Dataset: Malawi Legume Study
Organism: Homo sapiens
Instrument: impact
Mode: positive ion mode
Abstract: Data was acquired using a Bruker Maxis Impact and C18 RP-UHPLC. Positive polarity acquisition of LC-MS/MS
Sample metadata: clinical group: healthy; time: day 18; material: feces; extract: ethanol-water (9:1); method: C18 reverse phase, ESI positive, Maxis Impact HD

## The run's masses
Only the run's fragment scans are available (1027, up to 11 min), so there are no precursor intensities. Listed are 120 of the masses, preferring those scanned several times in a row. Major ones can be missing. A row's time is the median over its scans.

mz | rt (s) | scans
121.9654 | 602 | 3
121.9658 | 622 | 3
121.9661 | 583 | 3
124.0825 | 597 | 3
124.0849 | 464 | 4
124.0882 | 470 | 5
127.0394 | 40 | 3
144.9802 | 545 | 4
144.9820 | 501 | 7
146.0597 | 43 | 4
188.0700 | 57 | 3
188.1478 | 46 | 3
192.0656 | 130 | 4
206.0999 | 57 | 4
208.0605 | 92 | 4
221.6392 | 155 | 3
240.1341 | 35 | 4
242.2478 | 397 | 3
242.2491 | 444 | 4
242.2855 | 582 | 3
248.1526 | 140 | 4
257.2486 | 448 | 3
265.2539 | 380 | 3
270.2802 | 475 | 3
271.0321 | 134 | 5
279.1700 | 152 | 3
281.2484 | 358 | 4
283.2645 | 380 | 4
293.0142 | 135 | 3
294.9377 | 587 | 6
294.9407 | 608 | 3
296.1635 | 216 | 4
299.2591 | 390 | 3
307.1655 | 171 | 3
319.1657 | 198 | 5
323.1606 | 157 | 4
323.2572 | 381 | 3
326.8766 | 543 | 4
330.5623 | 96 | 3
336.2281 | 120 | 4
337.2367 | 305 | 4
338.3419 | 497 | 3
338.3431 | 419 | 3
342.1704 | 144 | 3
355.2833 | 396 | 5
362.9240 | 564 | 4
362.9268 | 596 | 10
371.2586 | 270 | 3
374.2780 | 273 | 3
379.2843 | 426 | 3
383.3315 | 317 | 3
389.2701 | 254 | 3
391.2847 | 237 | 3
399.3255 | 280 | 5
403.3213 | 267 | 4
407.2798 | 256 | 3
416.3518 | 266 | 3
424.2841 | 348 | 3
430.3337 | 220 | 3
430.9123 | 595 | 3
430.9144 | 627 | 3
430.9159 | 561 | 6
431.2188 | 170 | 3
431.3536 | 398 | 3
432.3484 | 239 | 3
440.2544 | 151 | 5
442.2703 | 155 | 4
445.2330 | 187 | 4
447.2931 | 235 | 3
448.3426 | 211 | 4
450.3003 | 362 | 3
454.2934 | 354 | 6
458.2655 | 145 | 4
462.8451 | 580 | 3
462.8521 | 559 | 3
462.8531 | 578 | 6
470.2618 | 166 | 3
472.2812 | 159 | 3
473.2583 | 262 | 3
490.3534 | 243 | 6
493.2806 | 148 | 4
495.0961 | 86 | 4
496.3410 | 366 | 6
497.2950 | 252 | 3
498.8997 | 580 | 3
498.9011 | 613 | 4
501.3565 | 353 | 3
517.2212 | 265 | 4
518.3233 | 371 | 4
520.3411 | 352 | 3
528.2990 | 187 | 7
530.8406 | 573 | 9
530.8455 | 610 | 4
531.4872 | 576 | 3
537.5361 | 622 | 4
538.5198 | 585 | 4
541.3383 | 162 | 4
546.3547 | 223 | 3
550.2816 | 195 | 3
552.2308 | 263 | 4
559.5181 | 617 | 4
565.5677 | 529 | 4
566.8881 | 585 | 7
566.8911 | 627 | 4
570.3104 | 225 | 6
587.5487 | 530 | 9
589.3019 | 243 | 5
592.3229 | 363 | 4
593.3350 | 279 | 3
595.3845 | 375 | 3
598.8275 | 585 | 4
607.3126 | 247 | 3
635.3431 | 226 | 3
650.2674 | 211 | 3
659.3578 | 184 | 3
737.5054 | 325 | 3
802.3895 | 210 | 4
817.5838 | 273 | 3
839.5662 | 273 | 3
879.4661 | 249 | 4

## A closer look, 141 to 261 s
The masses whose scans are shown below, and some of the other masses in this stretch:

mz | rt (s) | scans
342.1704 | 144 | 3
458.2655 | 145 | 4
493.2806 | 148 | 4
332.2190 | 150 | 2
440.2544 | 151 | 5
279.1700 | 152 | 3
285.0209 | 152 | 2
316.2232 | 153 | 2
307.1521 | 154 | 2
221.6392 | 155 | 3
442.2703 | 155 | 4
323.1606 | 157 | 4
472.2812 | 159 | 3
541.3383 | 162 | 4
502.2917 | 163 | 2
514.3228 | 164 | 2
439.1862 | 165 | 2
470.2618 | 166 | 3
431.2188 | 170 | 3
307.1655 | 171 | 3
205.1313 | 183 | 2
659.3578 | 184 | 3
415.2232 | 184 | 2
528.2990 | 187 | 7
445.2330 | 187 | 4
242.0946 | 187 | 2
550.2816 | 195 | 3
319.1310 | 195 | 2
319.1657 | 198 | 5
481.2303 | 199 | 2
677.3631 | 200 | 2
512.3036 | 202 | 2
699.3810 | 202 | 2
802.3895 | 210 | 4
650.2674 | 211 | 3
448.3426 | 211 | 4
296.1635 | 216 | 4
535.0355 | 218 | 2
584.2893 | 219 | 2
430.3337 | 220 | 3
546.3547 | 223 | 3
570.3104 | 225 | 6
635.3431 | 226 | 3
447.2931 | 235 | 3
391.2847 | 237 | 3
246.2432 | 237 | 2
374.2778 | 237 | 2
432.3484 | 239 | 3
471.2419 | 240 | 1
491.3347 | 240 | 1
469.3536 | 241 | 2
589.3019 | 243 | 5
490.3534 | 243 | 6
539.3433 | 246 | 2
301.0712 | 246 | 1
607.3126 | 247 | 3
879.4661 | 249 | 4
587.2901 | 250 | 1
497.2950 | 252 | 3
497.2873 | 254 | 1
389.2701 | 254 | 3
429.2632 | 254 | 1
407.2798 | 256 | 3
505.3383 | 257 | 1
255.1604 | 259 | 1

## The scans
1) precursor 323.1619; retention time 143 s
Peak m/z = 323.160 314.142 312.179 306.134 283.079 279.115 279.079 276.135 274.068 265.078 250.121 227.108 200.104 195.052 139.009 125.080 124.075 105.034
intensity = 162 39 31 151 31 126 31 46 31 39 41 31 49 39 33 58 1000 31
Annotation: Tentative composition C16H23N2O5+. This scan alone may not settle the call.
Peak assignments: m/z 323.160 C16H23N2O5+ precursor; m/z 306.134 C16H20NO5+ (loss of NH3); m/z 124.075 C7H10NO+

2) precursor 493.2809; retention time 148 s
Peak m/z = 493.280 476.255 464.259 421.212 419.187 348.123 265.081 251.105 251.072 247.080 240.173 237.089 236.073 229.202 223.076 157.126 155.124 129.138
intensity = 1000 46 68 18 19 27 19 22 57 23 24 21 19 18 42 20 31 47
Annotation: The ion is C28H37N4O4+. This scan alone may not settle the call.
Peak assignments: m/z 493.280 C28H37N4O4+ precursor; m/z 476.255 C28H34N3O4+ (loss of NH3); m/z 421.212 C25H29N2O4+ (loss of C3H8N2); m/z 348.123 C21H18NO4+; m/z 240.173 C17H22N+; m/z 229.202 C11H25N4O+; m/z 223.076 C15H11O2+; m/z 129.138 C7H17N2+

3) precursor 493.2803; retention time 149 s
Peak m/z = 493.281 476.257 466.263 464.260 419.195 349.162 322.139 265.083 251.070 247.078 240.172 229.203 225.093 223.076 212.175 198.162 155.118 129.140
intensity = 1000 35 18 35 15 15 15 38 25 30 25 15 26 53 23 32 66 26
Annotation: [M+H]+ of C28H36N4O4; a weak lead is O=C1C2c3cc(ccc3OC2c2ccc(O)cc2)C2CC(O)=NCCCN1CCCCNCCCN2 or something close to it. This scan alone may not settle the call.
Peak assignments: m/z 493.281 C28H37N4O4+ precursor; m/z 476.257 C28H34N3O4+ (loss of NH3); m/z 419.195 C25H27N2O4+ (loss of C3H10N2); m/z 251.070 C16H11O3+; m/z 240.172 C12H22N3O2+; m/z 229.203 C11H25N4O+; m/z 225.093 C15H13O2+; m/z 223.076 C15H11O2+; m/z 212.175 C11H22N3O+; m/z 155.118 C8H15N2O+
Possible structures for C28H36N4O4 [M+H]+ (probability): 0.34 O=C1C2c3cc(ccc3OC2c2ccc(O)cc2)C2CC(O)=NCCCN1CCCCNCCCN2; 0.10 O=C1CC2NCCCNCCCCN(CCCN1)C(=O)C1c3c(cccc32)OC1c1ccc(O)cc1; 0.05 O=C1CC2NCCCNCCCCN(CCCN1)C(=O)C=Cc1ccc(O)c(c1)Oc1ccc2cc1; 0.51 none of these

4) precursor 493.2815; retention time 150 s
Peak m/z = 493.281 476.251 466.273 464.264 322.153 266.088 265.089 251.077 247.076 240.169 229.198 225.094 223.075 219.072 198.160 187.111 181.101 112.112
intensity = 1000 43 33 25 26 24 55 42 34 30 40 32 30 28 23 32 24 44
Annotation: [M+H]+ of C28H36N4O4; a weak lead is O=C1C2c3cc(ccc3OC2c2ccc(O)cc2)C2CC(O)=NCCCN1CCCCNCCCN2 or something close to it. Class: 2-arylbenzofuran flavonoids. This scan alone may not settle the call.
Peak assignments: m/z 493.281 C28H37N4O4+ precursor; m/z 476.251 C28H34N3O4+ (loss of NH3); m/z 466.273 C27H36N3O4+ (loss of HCN); m/z 322.153 C19H20N3O2+; m/z 251.077 C10H11N4O4+; m/z 247.076 C17H11O2+; m/z 240.169 C12H22N3O2+; m/z 223.075 C15H11O2+; m/z 198.160 C10H20N3O+; m/z 187.111 C13H15O+; m/z 181.101 C14H13+; m/z 112.112 C7H14N+
Possible structures for C28H36N4O4 [M+H]+ (probability): 0.30 O=C1C2c3cc(ccc3OC2c2ccc(O)cc2)C2CC(O)=NCCCN1CCCCNCCCN2; 0.07 O=C1CC2NCCCCNCCCN(CCCN1)C(=O)C1c3cc2ccc3OC1c1ccc(O)cc1; 0.06 O=C1CC2NCCCNCCCCN(CCCN1)C(=O)C=Cc1ccc(O)c(c1)Oc1ccc2cc1; 0.05 O=C1CC2NCCCNCCCCN(CCCN1)C(=O)C1c3c(cccc32)OC1c1ccc(O)cc1; 0.52 none of these

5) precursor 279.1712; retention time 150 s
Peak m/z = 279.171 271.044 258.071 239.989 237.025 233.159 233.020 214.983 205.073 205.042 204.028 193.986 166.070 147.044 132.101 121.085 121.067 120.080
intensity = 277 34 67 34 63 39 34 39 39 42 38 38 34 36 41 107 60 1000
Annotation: Ion C15H23N2O3+, likely [M+H]+ of C15H22N2O3; structure open. Class: Carboxylic acids and derivatives.
Peak assignments: m/z 279.171 C15H23N2O3+ precursor; m/z 132.101 C6H14NO2+; m/z 120.080 C8H10N+
Possible structures for C15H22N2O3 [M+H]+ (probability): 0.16 H-Phe-Leu-OH, CC(C)CC(NC(=O)C(N)Cc1ccccc1)C(=O)O; 0.10 Phenylalanylisoleucine, CCC(C)C(NC(=O)C(N)Cc1ccccc1)C(=O)O; 0.74 none of these

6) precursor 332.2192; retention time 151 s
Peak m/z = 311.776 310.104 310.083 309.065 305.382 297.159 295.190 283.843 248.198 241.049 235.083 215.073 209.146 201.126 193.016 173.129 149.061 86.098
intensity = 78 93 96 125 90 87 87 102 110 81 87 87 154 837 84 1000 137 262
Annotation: Tentative composition C15H30N3O5+.
Peak assignments: m/z 248.198 C11H26N3O3+ (loss of C4H4O2); m/z 173.129 C8H17N2O2+
Possible structures for C15H29N3O5 [M+H]+ (probability): 0.14 Ser-Leu-Leu, CC(C)CC(NC(=O)C(CC(C)C)NC(=O)C(N)CO)C(=O)O; 0.11 Ser-Ile-Ile, CCC(C)C(NC(=O)C(NC(=O)C(N)CO)C(C)CC)C(=O)O; 0.10 Thr-Val-Leu, CC(C)CC(NC(=O)C(NC(=O)C(N)C(C)O)C(C)C)C(=O)O; 0.08 Ser-Ile-Leu, CCC(C)C(NC(=O)C(N)CO)C(=O)NC(CC(C)C)C(=O)O; 0.07 Ser-Leu-Ile, CCC(C)C(NC(=O)C(CC(C)C)NC(=O)C(N)CO)C(=O)O; 0.50 none of these

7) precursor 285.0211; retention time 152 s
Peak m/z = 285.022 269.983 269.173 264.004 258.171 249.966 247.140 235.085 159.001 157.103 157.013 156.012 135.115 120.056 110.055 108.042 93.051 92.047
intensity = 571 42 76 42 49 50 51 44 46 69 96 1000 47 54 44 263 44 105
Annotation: Tentatively Sulfachloropyridazine, Nc1ccc(S(=O)(=O)Nc2ccc(Cl)nn2)cc1 (C10H9ClN4O2S, [M+H]+). Class: Benzene and substituted derivatives.
Peak assignments: m/z 285.022 C10H10ClN4O2S+ precursor; m/z 156.012 C6H6NO2S+; m/z 120.056 C6H6N3+
Possible structures for C10H9ClN4O2S [M+H]+ (probability): 0.58 Sulfachloropyridazine, Nc1ccc(S(=O)(=O)Nc2ccc(Cl)nn2)cc1; 0.36 Sulfaclozine, Nc1ccc(S(=O)(=O)Nc2cncc(Cl)n2)cc1; 0.06 none of these

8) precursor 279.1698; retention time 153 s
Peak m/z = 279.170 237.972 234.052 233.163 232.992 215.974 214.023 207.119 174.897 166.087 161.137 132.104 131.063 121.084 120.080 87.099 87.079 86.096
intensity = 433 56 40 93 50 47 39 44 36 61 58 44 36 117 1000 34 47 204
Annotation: Ion C15H23N2O3+, likely [M+H]+ of C15H22N2O3; structure open. Class: Carboxylic acids and derivatives. This scan alone may not settle the call.
Peak assignments: m/z 279.170 C15H23N2O3+ precursor; m/z 166.087 C9H12NO2+; m/z 120.080 C8H10N+; m/z 86.096 C5H12N+

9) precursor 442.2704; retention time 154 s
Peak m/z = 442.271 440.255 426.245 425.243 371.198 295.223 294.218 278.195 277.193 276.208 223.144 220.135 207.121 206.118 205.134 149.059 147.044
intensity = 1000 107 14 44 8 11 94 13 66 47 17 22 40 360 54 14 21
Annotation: Ion C25H36N3O4+, likely [M+H]+ of C25H35N3O4; structure open. Class: Phenols.
Peak assignments: m/z 442.271 C25H36N3O4+ precursor; m/z 425.243 C25H33N2O4+ (loss of NH3); m/z 294.218 C16H28N3O2+; m/z 277.193 C16H25N2O2+; m/z 276.208 C16H26N3O+; m/z 223.144 C12H19N2O2+; m/z 220.135 C13H18NO2+; m/z 206.118 C12H16NO2+; m/z 205.134 C12H17N2O+; m/z 147.044 C9H7O2+
Possible structures for C25H35N3O4 [M+H]+ (probability): 0.11 NCCCCN(CCCNC(=O)CCc1ccc(O)cc1)C(=O)CCc1ccc(O)cc1 (in silico); 0.05 O=C(CCc1ccc(O)cc1)NCCCCNCCCNC(=O)CCc1ccc(O)cc1 (in silico); 0.84 none of these

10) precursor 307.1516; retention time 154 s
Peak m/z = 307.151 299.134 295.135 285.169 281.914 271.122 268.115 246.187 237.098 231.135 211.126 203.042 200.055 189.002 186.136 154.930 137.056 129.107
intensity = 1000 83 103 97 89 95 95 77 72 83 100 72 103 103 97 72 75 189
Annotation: The ion is C15H24NaO5+. Another ion of the same compound would help confirm this.

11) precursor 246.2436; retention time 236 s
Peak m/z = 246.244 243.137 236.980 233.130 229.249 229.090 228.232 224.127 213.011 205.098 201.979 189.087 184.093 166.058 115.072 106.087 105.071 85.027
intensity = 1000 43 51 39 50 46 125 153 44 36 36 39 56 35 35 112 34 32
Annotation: Tentative composition C14H32NO2+.

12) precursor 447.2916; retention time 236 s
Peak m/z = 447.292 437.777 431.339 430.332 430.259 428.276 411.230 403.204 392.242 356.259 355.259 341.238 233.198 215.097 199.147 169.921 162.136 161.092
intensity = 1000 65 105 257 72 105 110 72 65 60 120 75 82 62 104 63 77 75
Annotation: Tentative composition C21H44NaO8+. Another ion of the same compound would help confirm this.

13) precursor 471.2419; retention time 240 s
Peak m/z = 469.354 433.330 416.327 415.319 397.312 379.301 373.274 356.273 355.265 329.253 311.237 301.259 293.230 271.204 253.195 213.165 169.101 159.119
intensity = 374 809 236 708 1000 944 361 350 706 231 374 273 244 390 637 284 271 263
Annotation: Tentative composition C24H39O7S+.

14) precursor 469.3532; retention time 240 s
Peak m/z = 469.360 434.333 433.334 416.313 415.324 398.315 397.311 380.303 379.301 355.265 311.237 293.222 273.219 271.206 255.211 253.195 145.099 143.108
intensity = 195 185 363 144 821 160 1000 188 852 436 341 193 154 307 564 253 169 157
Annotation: Ion C27H49O6+, likely [M+H]+ of C27H48O6; structure open. Class: Steroids and steroid derivatives.
Peak assignments: m/z 433.334 C27H45O4+ (loss of 2 H2O); m/z 415.324 C27H43O3+ (loss of 3 H2O); m/z 397.311 C27H41O2+; m/z 379.301 C27H39O+; m/z 355.265 C24H35O2+; m/z 255.211 C19H27+; m/z 253.195 C19H25+; m/z 143.108 C8H15O2+

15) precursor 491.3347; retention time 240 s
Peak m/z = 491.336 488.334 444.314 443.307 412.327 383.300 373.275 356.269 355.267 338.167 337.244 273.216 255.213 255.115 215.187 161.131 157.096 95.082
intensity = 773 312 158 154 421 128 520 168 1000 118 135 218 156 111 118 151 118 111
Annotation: Elutes with scan 14, and the two masses fit one molecule, C27H48O6, as [M+H]+ there and [M+Na]+ here. The ion is then C27H48NaO6+.

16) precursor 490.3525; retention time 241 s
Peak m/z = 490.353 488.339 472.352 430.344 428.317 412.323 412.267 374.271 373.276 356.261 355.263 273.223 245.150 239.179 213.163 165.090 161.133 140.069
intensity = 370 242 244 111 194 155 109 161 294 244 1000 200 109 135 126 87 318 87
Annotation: Tentative composition C29H48NO5+.
Peak assignments: m/z 490.353 C29H48NO5+ precursor; m/z 428.317 C27H42NO3+ (loss of C2H6O2); m/z 412.323 C27H42NO2+ (loss of C2H6O3); m/z 374.271 C23H36NO3+; m/z 356.261 C23H34NO2+; m/z 355.263 C24H35O2+; m/z 273.223 C19H29O+; m/z 239.179 C18H23+; m/z 213.163 C16H21+; m/z 165.090 C10H13O2+; m/z 161.133 C12H17+

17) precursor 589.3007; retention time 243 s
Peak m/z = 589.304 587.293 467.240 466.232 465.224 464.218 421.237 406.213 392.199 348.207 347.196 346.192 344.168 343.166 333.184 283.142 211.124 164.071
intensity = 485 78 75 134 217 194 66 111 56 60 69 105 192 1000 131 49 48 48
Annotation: Tentatively C=CC1=C(C)C(CC2=NC(=Cc3[nH]c(CC4NC(=O)C(C)=C4CC)c(C)c3CCC(=O)O)C(CCC(=O)O)=C2C)NC1=O (C33H40N4O6, [M+H]+). Class: Tetrapyrroles and derivatives.
Peak assignments: m/z 589.304 C33H41N4O6+ precursor; m/z 467.240 C28H35O6+; m/z 466.232 C26H32N3O5+; m/z 465.224 C28H33O6+; m/z 464.218 C26H30N3O5+; m/z 406.213 C24H28N3O3+; m/z 348.207 C22H26N3O+; m/z 347.196 C19H27N2O4+; m/z 346.192 C22H24N3O+; m/z 343.166 C19H23N2O4+; m/z 333.184 C23H25O2+; m/z 211.124 C14H15N2+; m/z 164.071 C9H10NO2+
Possible structures for C33H40N4O6 [M+H]+ (probability): 0.54 C=CC1=C(C)C(CC2=NC(=Cc3[nH]c(CC4NC(=O)C(C)=C4CC)c(C)c3CCC(=O)O)C(CCC(=O)O)=C2C)NC1=O; 0.46 none of these

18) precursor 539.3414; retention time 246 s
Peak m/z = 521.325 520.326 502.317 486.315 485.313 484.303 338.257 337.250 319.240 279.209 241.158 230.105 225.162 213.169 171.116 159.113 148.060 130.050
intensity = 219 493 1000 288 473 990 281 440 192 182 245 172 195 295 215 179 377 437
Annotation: Fragments with one fitting formula: 130.050 C5H8NO3+. No confident formula. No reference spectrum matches.

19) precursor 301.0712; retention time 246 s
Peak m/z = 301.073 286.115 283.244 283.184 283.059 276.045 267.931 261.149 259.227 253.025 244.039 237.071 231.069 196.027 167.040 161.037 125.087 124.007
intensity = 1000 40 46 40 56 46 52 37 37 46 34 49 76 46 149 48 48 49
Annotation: Tentative composition C16H13O6+. This scan alone may not settle the call.

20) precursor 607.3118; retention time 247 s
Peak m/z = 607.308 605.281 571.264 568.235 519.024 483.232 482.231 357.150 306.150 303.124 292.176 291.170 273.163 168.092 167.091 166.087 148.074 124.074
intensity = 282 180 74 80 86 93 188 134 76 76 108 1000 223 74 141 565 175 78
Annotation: Tentative composition C33H43N4O7+. This scan alone may not settle the call.
Peak assignments: m/z 607.308 C33H43N4O7+ precursor; m/z 357.150 C24H21O3+; m/z 306.150 C20H20NO2+; m/z 292.176 C13H26NO6+; m/z 291.170 C16H23N2O3+; m/z 273.163 C21H21+; m/z 166.087 C9H12NO2+

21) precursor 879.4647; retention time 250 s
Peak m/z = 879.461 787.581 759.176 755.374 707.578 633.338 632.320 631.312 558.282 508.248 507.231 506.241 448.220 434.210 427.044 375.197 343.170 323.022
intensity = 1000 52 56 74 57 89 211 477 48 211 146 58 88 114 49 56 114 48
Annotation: Tentative composition C42H71O19+. This scan alone may not settle the call.
Peak assignments: m/z 879.461 C42H71O19+ precursor; m/z 755.374 C34H59O18+; m/z 633.338 C27H53O16+; m/z 631.312 C27H51O16+; m/z 507.231 C19H39O15+; m/z 375.197 C25H27O3+; m/z 343.170 C24H23O2+

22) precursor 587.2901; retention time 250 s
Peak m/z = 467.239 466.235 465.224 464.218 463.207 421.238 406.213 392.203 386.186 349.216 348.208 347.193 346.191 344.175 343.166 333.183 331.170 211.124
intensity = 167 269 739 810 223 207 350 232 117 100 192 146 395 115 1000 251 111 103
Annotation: Ion C33H39N4O6+, likely [M+H]+ of C33H38N4O6; structure open. Class: Tetrapyrroles and derivatives.
Peak assignments: m/z 465.224 C28H33O6+; m/z 464.218 C26H30N3O5+; m/z 406.213 C24H28N3O3+; m/z 392.203 C28H26NO+; m/z 386.186 C24H24N3O2+; m/z 349.216 C24H29O2+; m/z 348.208 C22H26N3O+; m/z 346.191 C22H24N3O+; m/z 344.175 C22H22N3O+; m/z 343.166 C19H23N2O4+; m/z 331.170 C23H23O2+; m/z 211.124 C14H15N2+
Possible structures for C33H38N4O6 [M+H]+ (probability): 0.45 C=CC1=C(C)C(Cc2[nH]c(C=c3[nH]c(=CC4=NC(=O)C(C)C4=CC)c(C)c3CCC(=O)O)c(CCC(=O)O)c2C)NC1=O; 0.55 none of these

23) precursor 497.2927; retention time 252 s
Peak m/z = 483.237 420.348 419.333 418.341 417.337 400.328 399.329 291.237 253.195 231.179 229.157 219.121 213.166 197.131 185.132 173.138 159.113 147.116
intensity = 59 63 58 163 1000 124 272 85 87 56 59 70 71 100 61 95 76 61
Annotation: Tentative composition C27H45O6S+. Class: Steroids and steroid derivatives.
Peak assignments: m/z 417.337 C27H45O3+ (loss of SO3); m/z 399.329 C27H43O2+ (loss of H2O4S); m/z 291.237 C16H35O2S+; m/z 253.195 C19H25+; m/z 231.179 C13H27OS+; m/z 229.157 C16H21O+; m/z 219.121 C14H19S+; m/z 213.166 C13H25S+; m/z 185.132 C14H17+; m/z 147.116 C11H15+

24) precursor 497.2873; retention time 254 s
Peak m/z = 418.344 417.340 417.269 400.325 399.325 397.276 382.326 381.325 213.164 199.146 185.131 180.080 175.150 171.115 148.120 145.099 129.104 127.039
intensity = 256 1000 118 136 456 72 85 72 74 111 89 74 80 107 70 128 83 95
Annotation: Fragments with one fitting formula: 129.104 C6H13N2O+. No confident formula. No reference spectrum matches.

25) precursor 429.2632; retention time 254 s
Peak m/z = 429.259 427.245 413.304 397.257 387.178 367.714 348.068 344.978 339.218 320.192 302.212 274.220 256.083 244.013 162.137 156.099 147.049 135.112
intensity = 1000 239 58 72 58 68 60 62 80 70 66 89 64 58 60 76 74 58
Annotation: Tentative composition C24H38NaO5+. This scan alone may not settle the call.

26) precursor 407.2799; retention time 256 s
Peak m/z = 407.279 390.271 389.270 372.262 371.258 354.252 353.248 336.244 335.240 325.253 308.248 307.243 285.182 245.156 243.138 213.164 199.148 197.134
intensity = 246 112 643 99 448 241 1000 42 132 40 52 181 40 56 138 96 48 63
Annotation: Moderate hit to 3-alpha-7-beta-12-keto, CC(CCC(=O)O)C1CCC2C3C(O)CC4CC(O)CCC4(C)C3CC(=O)C12C; C24H38O5 as [M+H]+. The formula is firmer than the structure. Could also be 7-Ketodeoxycholic acid (CC(CCC(=O)O)C1CCC2C3C(=O)CC4CC(O)CCC4(C)C3CC(O)C12C). Class: Lipids and lipid-like molecules / Steroids and steroid derivatives.
Peak assignments: m/z 407.279 C24H39O5+ precursor; m/z 389.270 C24H37O4+ (loss of H2O); m/z 371.258 C24H35O3+ (loss of 2 H2O); m/z 353.248 C24H33O2+ (loss of 3 H2O); m/z 335.240 C24H31O+; m/z 325.253 C23H33O+; m/z 307.243 C23H31+; m/z 245.156 C16H21O2+; m/z 213.164 C16H21+; m/z 199.148 C15H19+; m/z 197.134 C15H17+

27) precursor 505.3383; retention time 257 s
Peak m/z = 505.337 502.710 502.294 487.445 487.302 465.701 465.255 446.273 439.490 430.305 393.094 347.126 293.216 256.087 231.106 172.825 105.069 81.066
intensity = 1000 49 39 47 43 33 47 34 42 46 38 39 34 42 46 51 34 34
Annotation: Tentative composition C24H50NaO9+. Another ion of the same compound would help confirm this.

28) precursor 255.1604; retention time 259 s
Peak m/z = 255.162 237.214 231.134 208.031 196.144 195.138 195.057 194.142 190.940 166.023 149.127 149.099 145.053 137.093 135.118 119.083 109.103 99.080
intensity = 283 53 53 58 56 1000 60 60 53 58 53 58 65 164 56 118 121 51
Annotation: The ion is C14H23O4+. This scan alone may not settle the call.
Peak assignments: m/z 255.162 C14H23O4+ precursor; m/z 195.138 C12H19O2+ (loss of C2H4O2); m/z 99.080 C6H11O+

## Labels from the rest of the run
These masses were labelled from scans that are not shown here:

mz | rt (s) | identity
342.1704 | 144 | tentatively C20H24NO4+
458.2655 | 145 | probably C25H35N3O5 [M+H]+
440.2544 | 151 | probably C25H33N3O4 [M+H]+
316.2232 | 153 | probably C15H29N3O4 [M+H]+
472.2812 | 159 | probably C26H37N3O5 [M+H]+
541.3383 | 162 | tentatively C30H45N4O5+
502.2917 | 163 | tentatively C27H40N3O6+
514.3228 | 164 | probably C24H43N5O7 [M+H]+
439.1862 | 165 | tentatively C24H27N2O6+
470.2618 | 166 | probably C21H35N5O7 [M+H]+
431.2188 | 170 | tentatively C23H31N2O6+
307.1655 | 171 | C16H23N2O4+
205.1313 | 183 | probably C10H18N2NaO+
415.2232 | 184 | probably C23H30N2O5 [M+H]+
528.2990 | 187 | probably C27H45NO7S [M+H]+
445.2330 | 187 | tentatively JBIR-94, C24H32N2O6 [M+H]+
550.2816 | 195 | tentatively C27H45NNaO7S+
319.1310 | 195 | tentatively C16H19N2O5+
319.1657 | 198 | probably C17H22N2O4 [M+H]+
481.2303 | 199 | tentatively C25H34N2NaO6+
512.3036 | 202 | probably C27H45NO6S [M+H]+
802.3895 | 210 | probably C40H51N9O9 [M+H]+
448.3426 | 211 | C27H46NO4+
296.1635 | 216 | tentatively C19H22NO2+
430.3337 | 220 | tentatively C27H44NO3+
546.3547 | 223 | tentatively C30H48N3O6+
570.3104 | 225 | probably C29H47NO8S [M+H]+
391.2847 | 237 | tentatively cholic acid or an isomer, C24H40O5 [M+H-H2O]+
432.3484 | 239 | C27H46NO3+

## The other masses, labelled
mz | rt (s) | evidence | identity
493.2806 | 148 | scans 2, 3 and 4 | tentatively O=C1C2c3cc(ccc3OC2c2ccc(O)cc2)C2CC(O)=NCCCN1CCCCNCCCN2 or an isomer, C28H36N4O4 [M+H]+
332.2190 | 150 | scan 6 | tentatively C15H30N3O5+
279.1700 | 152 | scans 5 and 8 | probably C15H22N2O3 [M+H]+
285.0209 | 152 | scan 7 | tentatively Sulfachloropyridazine, C10H9ClN4O2S [M+H]+, often an added standard
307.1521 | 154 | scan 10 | probably C15H24NaO5+
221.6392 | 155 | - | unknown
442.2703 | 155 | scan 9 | probably C25H35N3O4 [M+H]+
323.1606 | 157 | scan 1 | tentatively C16H23N2O5+
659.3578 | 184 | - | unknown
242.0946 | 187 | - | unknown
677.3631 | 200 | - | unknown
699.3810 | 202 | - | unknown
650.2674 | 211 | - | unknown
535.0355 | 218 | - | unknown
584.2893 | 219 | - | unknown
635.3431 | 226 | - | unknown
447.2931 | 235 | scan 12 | tentatively C21H44NaO8+
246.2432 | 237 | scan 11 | tentatively C14H32NO2+
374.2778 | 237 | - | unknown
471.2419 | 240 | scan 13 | tentatively C24H39O7S+
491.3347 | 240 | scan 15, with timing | probably [M+Na]+ of the molecule that gives 469.3536 (C27H48O6)
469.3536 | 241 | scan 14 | probably C27H48O6 [M+H]+
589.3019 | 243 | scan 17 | tentatively C=CC1=C(C)C(CC2=NC(=Cc3[nH]c(CC4NC(=O)C(C)=C4CC)c(C)c3CCC(=O)O)C(CCC(=O)O)=C2C)NC1=O, C33H40N4O6 [M+H]+
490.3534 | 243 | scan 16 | tentatively C29H48NO5+
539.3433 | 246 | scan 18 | unknown
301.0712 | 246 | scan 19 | tentatively C16H13O6+
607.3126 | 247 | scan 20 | tentatively C33H43N4O7+
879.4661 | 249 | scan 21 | tentatively C42H71O19+
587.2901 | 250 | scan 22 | probably C33H38N4O6 [M+H]+
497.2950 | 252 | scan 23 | tentatively C27H45O6S+
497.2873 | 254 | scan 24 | unknown
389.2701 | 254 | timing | probably [M+H-H2O]+ of the molecule that gives 407.2798 (tentatively 3-alpha-7-beta-12-keto or an isomer)
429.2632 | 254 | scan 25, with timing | probably [M+Na]+ of the molecule that gives 407.2798 (tentatively 3-alpha-7-beta-12-keto or an isomer)
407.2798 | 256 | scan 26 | tentatively 3-alpha-7-beta-12-keto or an isomer, C24H38O5 [M+H]+
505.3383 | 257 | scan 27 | tentatively C24H50NaO9+
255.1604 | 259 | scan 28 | probably C14H23O4+

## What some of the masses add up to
- At 241 s, 2 masses probably come from one molecule, C27H48O6: 469.3536 [M+H]+ and 491.3347 [M+Na]+.
- At 256 s, 3 masses probably come from one molecule, tentatively 3-alpha-7-beta-12-keto or an isomer (C24H38O5): 407.2798 [M+H]+, 429.2632 [M+Na]+ and 389.2701 [M+H-H2O]+.